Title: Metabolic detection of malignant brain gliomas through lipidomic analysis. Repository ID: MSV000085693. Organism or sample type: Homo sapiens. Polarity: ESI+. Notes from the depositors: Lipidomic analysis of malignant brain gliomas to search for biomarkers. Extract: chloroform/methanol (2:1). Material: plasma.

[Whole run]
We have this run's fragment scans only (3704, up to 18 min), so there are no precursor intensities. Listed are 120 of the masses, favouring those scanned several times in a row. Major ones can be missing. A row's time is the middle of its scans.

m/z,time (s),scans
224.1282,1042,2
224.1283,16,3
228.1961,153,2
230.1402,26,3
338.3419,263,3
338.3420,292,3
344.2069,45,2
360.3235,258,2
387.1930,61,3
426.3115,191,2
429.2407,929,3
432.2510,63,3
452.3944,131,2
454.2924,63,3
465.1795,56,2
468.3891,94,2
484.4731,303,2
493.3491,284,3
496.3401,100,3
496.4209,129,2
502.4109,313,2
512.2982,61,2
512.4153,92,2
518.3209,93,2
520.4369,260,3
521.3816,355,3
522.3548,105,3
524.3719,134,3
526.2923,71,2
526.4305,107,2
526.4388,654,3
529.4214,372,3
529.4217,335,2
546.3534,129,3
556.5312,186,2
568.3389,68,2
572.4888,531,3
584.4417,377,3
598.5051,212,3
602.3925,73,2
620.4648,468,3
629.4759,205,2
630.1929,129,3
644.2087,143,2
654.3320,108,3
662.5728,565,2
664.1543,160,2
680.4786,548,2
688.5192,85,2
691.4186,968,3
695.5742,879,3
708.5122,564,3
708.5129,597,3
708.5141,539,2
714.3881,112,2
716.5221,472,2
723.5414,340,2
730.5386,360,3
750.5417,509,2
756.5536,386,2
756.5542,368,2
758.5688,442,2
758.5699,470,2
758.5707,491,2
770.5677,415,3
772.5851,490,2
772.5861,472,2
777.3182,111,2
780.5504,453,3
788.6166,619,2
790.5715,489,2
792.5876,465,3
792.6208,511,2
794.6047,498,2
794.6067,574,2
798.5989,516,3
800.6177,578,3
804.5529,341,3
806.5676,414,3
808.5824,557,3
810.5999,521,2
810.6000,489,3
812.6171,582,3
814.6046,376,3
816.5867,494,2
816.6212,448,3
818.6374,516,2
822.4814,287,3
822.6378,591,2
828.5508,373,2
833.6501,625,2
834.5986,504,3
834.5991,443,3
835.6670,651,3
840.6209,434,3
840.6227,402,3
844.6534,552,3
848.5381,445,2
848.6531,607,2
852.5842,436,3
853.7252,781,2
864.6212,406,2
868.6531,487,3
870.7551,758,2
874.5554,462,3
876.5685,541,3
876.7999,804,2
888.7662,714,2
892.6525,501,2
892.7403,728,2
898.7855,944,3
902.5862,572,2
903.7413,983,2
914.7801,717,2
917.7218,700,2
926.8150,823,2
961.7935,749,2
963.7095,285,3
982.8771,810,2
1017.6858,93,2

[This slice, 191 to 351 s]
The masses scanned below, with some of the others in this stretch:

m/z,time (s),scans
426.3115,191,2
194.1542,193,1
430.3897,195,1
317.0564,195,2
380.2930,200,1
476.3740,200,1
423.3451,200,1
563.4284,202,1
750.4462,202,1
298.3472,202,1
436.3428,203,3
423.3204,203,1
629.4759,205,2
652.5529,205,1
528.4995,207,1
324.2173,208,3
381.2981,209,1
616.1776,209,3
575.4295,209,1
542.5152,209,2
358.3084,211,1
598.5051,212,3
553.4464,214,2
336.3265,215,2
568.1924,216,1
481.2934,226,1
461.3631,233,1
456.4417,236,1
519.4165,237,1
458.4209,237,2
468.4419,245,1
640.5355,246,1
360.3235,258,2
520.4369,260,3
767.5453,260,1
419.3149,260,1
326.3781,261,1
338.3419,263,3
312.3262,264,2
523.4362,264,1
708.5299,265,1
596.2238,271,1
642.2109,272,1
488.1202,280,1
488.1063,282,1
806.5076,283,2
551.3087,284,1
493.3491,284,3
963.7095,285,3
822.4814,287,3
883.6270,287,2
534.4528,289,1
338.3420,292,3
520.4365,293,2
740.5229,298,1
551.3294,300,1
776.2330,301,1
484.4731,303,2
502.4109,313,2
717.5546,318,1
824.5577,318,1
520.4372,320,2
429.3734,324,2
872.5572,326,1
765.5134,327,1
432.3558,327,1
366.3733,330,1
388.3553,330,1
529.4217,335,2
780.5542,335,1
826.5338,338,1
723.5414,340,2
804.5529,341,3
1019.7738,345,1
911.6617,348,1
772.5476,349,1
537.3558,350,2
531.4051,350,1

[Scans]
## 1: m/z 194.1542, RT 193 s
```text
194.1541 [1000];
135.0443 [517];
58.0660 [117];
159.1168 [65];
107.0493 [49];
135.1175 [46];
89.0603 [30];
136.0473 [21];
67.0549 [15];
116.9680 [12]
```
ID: Ion C12H20NO+, likely [M+H]+ of C12H19NO; structure open.

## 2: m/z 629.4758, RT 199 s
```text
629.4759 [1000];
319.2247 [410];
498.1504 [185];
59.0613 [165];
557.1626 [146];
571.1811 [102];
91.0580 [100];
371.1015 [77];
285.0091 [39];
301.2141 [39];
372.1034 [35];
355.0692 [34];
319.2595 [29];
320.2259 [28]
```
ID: Low-mass fragments fit 59.0613 C2H7N2+.

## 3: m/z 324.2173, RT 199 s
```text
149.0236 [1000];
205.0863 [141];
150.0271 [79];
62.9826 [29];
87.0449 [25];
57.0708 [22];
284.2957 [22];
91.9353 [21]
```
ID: Tentatively 2-O-(3-methylbutyl) 1-O-pentyl benzene-1,2-dicarboxylate, CCCCCOC(=O)c1ccccc1C(=O)OCCC(C)C or a related isomer (C18H26O4, [M+NH4]+). Class: Benzene and substituted derivatives.
Peak formulas, by exact mass:
- 149.0236 C8H5O3+

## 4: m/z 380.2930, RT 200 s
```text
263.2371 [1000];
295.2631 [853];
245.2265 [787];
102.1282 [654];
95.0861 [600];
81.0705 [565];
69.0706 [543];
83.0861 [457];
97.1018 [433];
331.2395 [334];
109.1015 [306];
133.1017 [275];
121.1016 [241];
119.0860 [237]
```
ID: Formula candidates: C19H43NO4P+ 0.67. Top candidate: [M+H]+ of C19H42NO4P. Under C19H43NO4P+: peaks explained: 331.2395 C18H36O3P+, 263.2371 C18H31O+, 245.2265 C18H29+, 133.1017 C10H13+, 121.1016 C9H13+, 119.0860 C9H11+, 109.1015 C8H13+, 102.1282 C6H16N+, 97.1018 C7H13+, 95.0861 C7H11+, 83.0861 C6H11+, 81.0705 C6H9+, 69.0706 C5H9+.

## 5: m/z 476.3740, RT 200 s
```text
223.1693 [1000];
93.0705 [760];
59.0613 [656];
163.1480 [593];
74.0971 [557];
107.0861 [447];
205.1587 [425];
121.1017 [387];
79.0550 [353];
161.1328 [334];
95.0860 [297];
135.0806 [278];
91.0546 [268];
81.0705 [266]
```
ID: Tentative composition C29H50NO4+.
Peak formulas, by exact mass:
- 223.1693 C14H23O2+
- 205.1587 C14H21O+
- 163.1480 C12H19+
- 161.1328 C12H17+
- 135.0806 C9H11O+
- 121.1017 C9H13+
- 107.0861 C8H11+
- 95.0860 C7H11+
- 93.0705 C7H9+
- 91.0546 C7H7+
- 81.0705 C6H9+
- 79.0550 C6H7+

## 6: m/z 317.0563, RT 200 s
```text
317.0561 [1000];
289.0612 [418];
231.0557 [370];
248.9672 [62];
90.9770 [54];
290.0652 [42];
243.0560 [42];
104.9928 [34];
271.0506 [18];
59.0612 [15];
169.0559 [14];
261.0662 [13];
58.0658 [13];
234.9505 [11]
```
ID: Mass differences fit C2H2O3 to 243.0560, C3H2O3 to 231.0557.

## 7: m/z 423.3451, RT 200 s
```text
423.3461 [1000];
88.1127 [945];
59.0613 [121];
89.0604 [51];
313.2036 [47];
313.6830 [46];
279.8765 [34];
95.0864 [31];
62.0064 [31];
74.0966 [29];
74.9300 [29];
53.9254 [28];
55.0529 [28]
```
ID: Low-mass fragments fit 89.0604 C4H9O2+, 88.1127 C5H14N+, 59.0613 C2H7N2+. Formula candidates: C22H43N6O2+ 0.20.

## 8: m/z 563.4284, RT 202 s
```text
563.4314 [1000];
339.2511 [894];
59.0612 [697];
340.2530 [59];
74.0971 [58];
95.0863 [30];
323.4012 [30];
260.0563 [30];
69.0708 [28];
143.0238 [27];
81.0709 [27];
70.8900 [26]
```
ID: Ion C32H60NaO6+, likely [M+Na]+ of C32H60O6; structure open. This ion alone may not settle the call.
Peak formulas, by exact mass:
- 563.4314 C32H60NaO6+ precursor
- 339.2511 C18H36NaO4+

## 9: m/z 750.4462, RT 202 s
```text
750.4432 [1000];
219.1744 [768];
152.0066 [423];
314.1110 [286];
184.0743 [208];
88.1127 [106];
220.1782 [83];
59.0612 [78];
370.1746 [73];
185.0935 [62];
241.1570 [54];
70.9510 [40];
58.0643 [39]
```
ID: Low-mass fragments fit 88.1127 C5H14N+, 59.0612 C2H7N2+.

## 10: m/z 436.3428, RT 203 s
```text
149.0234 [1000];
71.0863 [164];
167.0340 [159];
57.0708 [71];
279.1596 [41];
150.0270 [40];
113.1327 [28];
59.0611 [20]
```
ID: Ion C26H46NO4+, likely [M+NH4]+ of C26H42O4; structure open.
Candidates for C26H42O4 [M+NH4]+, with the chance of each:
- Dinonyl phthalate, CCCCCCCCCOC(=O)c1ccccc1C(=O)OCCCCCCCCC 0.11
- Octyl decyl phthalate, CCCCCCCCCCOC(=O)c1ccccc1C(=O)OCCCCCCCC 0.05
- 1-O-heptyl 2-O-undecyl benzene-1,2-dicarboxylate, CCCCCCCCCCCOC(=O)c1ccccc1C(=O)OCCCCCCC 0.04
- bis(2-ethylheptyl) benzene-1,2-dicarboxylate, CCCCCC(CC)COC(=O)c1ccccc1C(=O)OCC(CC)CCCCC 0.03
- something else 0.77
Peak formulas, by exact mass:
- 279.1596 C16H23O4+
- 167.0340 C8H7O4+
- 149.0234 C8H5O3+
- 71.0863 C5H11+
- 57.0708 C4H9+

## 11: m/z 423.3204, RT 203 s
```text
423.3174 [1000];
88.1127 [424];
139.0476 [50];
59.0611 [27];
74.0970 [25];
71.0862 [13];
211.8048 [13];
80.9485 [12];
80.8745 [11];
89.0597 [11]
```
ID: Low-mass fragments fit 88.1127 C5H14N+, 74.0970 C4H12N+, 59.0611 C2H7N2+. Formula candidates: C24H43N2O4+ 0.29.

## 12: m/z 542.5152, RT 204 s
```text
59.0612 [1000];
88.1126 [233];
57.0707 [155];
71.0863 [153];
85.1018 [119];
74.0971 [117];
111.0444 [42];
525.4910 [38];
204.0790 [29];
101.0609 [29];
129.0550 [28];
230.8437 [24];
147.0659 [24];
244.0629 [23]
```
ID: Tentative composition C33H68NO4+. The call may need more than this one scan. Much of the strong signal is not assigned to this ion.

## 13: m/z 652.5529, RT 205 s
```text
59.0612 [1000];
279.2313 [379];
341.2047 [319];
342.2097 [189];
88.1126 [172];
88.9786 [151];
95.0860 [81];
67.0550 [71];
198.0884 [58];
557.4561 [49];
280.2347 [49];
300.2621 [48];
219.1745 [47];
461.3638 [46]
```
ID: Tentative composition C39H74NO6+. The call may need more than this one scan. Much of the strong signal is not assigned to this ion.

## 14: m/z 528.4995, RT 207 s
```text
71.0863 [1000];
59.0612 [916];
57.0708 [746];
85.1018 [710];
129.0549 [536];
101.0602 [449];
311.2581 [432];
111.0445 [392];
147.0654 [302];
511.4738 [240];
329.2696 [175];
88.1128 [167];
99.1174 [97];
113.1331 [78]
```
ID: Ion C32H66NO4+, likely [M+NH4]+ of C32H62O4; structure open.
Candidates for C32H62O4 [M+NH4]+, with the chance of each:
- bis(11-methyldodecyl) hexanedioate, CC(C)CCCCCCCCCCOC(=O)CCCCC(=O)OCCCCCCCCCCC(C)C 0.16
- ditridecyl hexanedioate, CCCCCCCCCCCCCOC(=O)CCCCC(=O)OCCCCCCCCCCCCC 0.12
- something else 0.72
Peak formulas, by exact mass:
- 511.4738 C32H63O4+ (loss of NH3)
- 329.2696 C19H37O4+
- 147.0654 C6H11O4+
- 129.0549 C6H9O3+
- 113.1331 C8H17+
- 111.0445 C6H7O2+
- 101.0602 C5H9O2+
- 99.1174 C7H15+
- 85.1018 C6H13+
- 71.0863 C5H11+
- 57.0708 C4H9+

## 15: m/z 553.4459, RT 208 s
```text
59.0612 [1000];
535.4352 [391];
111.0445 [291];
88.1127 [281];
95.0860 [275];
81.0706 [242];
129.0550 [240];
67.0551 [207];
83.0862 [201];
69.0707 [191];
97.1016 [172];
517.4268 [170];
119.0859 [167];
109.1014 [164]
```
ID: Mass differences fit H2O to 535.4352, 2 H2O to 517.4268. Low-mass fragments fit 119.0859 C9H11+, 109.1014 C8H13+, 97.1016 C7H13+, 95.0860 C7H11+, 88.1127 C5H14N+, 83.0862 C6H11+, 81.0706 C6H9+, 69.0707 C5H9+, 67.0551 C5H7+, 59.0612 C2H7N2+.

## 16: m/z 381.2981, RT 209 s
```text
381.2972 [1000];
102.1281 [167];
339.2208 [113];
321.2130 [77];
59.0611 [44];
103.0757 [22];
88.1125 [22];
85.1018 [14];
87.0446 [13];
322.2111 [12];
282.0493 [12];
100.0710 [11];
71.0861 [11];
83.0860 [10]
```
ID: The ion is C21H42NaO4+. This ion alone may not settle the call.

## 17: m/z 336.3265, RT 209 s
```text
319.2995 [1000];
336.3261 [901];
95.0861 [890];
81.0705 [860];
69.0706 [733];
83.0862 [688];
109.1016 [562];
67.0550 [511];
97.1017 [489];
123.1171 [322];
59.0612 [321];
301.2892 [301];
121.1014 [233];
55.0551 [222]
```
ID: A weak lead: FA 22:2 amide, C22H41NO, [M+H]+.
Peak formulas, by exact mass:
- 336.3261 C22H42NO+ precursor
- 319.2995 C22H39O+ (loss of NH3)
- 301.2892 C22H37+ (loss of H2O + NH3)
- 123.1171 C9H15+
- 121.1014 C9H13+
- 109.1016 C8H13+
- 97.1017 C7H13+
- 95.0861 C7H11+
- 83.0862 C6H11+
- 81.0705 C6H9+
- 69.0706 C5H9+
- 67.0550 C5H7+
- 55.0551 C4H7+

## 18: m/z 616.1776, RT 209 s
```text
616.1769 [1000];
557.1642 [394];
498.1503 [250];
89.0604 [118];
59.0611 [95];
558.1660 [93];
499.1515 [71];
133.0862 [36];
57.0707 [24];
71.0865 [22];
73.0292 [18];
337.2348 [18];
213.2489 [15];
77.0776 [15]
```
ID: Low-mass fragments fit 89.0604 C4H9O2+, 71.0865 C5H11+, 59.0611 C2H7N2+, 57.0707 C4H9+. Formula candidates: C28H30N3O13+ 0.09.

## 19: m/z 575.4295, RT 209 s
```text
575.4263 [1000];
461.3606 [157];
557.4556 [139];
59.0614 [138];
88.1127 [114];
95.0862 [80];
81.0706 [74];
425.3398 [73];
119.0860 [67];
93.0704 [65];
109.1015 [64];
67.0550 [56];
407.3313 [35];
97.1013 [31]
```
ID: Low-mass fragments fit 119.0860 C9H11+, 109.1015 C8H13+, 97.1013 C7H13+, 95.0862 C7H11+, 93.0704 C7H9+, 88.1127 C5H14N+, 81.0706 C6H9+, 67.0550 C5H7+, 59.0614 C2H7N2+.

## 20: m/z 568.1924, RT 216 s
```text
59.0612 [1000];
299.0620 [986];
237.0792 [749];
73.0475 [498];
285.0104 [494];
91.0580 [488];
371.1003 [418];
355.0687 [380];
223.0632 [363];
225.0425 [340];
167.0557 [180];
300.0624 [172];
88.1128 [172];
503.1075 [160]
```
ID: Reads as siloxane background ion.

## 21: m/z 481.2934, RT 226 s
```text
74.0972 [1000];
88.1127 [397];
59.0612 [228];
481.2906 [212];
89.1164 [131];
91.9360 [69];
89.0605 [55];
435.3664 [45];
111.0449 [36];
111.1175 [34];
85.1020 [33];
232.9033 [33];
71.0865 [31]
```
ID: The ion is C25H46KO6+. This ion alone may not settle the call. Much of the strong signal is not assigned to this ion.

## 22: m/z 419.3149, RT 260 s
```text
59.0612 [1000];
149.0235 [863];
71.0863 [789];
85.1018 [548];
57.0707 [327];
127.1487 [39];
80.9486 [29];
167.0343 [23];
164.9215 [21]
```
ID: Low-mass fragments fit 85.1018 C6H13+, 71.0863 C5H11+, 59.0612 C2H7N2+, 57.0707 C4H9+.

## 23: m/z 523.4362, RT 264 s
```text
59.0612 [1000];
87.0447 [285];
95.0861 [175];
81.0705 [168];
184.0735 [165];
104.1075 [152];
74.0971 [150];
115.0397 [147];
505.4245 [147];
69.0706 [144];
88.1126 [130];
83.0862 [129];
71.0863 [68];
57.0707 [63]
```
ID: Low-mass fragments fit 115.0397 C5H7O3+, 104.1075 C5H14NO+, 95.0861 C7H11+, 88.1126 C5H14N+, 87.0447 C4H7O2+, 83.0862 C6H11+, 81.0705 C6H9+, 74.0971 C4H12N+, 71.0863 C5H11+, 69.0706 C5H9+, 59.0612 C2H7N2+, 57.0707 C4H9+.

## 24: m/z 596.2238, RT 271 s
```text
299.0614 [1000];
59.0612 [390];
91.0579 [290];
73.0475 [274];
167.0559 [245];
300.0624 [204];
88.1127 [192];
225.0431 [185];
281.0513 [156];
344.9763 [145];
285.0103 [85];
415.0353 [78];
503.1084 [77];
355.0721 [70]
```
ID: Low-mass fragments fit 88.1127 C5H14N+, 59.0612 C2H7N2+.

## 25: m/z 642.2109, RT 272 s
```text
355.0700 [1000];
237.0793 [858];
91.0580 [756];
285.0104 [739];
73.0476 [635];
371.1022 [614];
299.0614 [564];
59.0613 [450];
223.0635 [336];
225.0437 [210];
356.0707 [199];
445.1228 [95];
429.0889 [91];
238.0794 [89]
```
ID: Reads as siloxane background ion.

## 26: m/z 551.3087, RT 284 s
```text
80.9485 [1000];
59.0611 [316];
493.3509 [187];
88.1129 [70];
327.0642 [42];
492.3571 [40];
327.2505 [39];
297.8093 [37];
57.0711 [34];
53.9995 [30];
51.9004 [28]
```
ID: Low-mass fragments fit 88.1129 C5H14N+, 59.0611 C2H7N2+.

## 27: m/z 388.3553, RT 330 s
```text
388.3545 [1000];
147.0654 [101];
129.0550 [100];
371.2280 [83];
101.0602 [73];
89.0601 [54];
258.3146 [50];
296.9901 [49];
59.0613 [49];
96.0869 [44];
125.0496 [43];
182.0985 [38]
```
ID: The ion is C24H47NNaO+. This ion alone may not settle the call.

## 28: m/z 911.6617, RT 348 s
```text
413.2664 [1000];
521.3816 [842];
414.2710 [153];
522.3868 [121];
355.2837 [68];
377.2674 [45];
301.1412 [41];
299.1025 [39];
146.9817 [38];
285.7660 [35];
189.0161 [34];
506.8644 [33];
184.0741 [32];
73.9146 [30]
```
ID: Tentative composition C54H92N2O7P+. This ion alone may not settle the call.

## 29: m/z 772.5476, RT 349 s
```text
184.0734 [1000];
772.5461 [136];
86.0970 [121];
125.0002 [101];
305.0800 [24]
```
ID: Likely the lipid PC 34:3;O (C42H78NO9P, [M+H]+).
Peak formulas, by exact mass:
- 772.5461 C42H79NO9P+ precursor
- 184.0734 C5H15NO4P+
- 125.0002 C2H6O4P+
- 86.0970 C5H12N+

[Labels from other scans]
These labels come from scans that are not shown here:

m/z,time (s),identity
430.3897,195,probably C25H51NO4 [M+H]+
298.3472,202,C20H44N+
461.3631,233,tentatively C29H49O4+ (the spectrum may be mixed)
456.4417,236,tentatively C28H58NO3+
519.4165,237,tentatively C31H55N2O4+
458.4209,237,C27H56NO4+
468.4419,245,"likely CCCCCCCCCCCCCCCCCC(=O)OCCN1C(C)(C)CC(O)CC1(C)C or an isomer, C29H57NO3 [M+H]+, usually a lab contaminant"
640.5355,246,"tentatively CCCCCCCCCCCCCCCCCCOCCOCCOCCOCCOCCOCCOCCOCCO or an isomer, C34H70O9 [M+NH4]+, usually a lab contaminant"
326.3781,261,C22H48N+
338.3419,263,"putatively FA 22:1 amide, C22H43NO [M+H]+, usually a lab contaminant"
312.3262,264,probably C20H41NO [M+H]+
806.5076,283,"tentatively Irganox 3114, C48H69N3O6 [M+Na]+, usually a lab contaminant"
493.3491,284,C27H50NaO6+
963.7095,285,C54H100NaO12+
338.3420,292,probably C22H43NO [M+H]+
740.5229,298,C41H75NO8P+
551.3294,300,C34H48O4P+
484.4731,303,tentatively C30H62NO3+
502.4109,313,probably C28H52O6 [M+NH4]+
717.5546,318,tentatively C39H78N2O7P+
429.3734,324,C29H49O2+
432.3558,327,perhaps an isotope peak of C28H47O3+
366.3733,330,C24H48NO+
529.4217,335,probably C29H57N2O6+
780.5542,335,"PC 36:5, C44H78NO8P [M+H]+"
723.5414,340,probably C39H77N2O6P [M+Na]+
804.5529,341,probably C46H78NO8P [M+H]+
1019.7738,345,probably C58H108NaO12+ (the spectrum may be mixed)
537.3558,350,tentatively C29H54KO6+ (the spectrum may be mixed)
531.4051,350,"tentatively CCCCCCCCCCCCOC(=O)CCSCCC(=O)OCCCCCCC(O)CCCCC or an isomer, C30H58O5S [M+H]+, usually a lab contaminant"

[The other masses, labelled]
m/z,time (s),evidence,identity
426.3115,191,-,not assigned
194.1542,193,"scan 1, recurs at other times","probably C12H19NO [M+H]+ (perhaps background, or a peak's tail)"
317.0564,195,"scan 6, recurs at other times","not assigned (perhaps background, or a peak's tail)"
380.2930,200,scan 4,not assigned
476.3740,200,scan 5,tentatively C29H50NO4+
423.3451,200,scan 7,not assigned
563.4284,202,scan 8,probably C32H60O6 [M+Na]+
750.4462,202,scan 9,not assigned
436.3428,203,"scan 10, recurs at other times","probably C26H42O4 [M+NH4]+ (perhaps background, or a peak's tail)"
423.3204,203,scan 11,not assigned
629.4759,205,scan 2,not assigned
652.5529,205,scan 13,tentatively C39H74NO6+ (the spectrum may be mixed)
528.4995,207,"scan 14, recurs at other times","probably C32H62O4 [M+NH4]+ (perhaps background, or a peak's tail)"
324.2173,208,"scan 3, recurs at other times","tentatively 2-O-(3-methylbutyl) 1-O-pentyl benzene-1,2-dicarboxylate or an isomer, C18H26O4 [M+NH4]+, usually a lab contaminant (perhaps background, or a peak's tail)"
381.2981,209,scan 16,probably C21H42NaO4+
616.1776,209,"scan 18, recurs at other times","not assigned (perhaps background, or a peak's tail)"
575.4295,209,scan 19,not assigned
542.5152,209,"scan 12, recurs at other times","tentatively C33H68NO4+ (the spectrum may be mixed) (perhaps background, or a peak's tail)"
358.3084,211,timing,"probably [M+Na]+ of the molecule that gives 336.3265 (tentatively FA 22:2 amide), usually a lab contaminant"
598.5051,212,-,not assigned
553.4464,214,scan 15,not assigned
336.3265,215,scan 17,"tentatively FA 22:2 amide, C22H41NO [M+H]+, usually a lab contaminant"
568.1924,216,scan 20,probably a siloxane background ion
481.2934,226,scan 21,probably C25H46KO6+ (the spectrum may be mixed)
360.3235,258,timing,"probably [M+Na]+ of the molecule that gives 338.3419 (putatively FA 22:1 amide), usually a lab contaminant"
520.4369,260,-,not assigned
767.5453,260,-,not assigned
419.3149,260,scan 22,not assigned
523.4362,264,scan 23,not assigned
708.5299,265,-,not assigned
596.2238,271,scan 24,not assigned
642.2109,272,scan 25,probably a siloxane background ion
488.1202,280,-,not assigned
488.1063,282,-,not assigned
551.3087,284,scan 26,not assigned
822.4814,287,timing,"probably [M+K]+ of the molecule that gives 806.5076 (tentatively Irganox 3114), usually a lab contaminant"
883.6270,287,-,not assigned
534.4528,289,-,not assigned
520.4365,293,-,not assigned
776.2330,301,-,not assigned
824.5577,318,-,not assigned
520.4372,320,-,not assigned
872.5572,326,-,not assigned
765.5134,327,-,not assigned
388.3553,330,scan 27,probably C24H47NNaO+
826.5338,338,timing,probably [M+Na]+ of the molecule that gives 804.5529 (C46H78NO8P)
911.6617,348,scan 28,tentatively C54H92N2O7P+
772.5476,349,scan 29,"likely PC 34:3;O, C42H78NO9P [M+H]+"

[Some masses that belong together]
- At 215 s, 2 masses probably come from one molecule, tentatively FA 22:2 amide (C22H41NO), usually a lab contaminant: 336.3265 [M+H]+ and 358.3084 [M+Na]+.
- At 263 s, 2 masses probably come from one molecule, putatively FA 22:1 amide (C22H43NO), usually a lab contaminant: 338.3419 [M+H]+ and 360.3235 [M+Na]+.
- At 283 s, 2 masses probably come from one molecule, tentatively Irganox 3114 (C48H69N3O6), usually a lab contaminant: 806.5076 [M+Na]+ and 822.4814 [M+K]+.
- At 341 s, 2 masses probably come from one molecule, C46H78NO8P: 804.5529 [M+H]+ and 826.5338 [M+Na]+.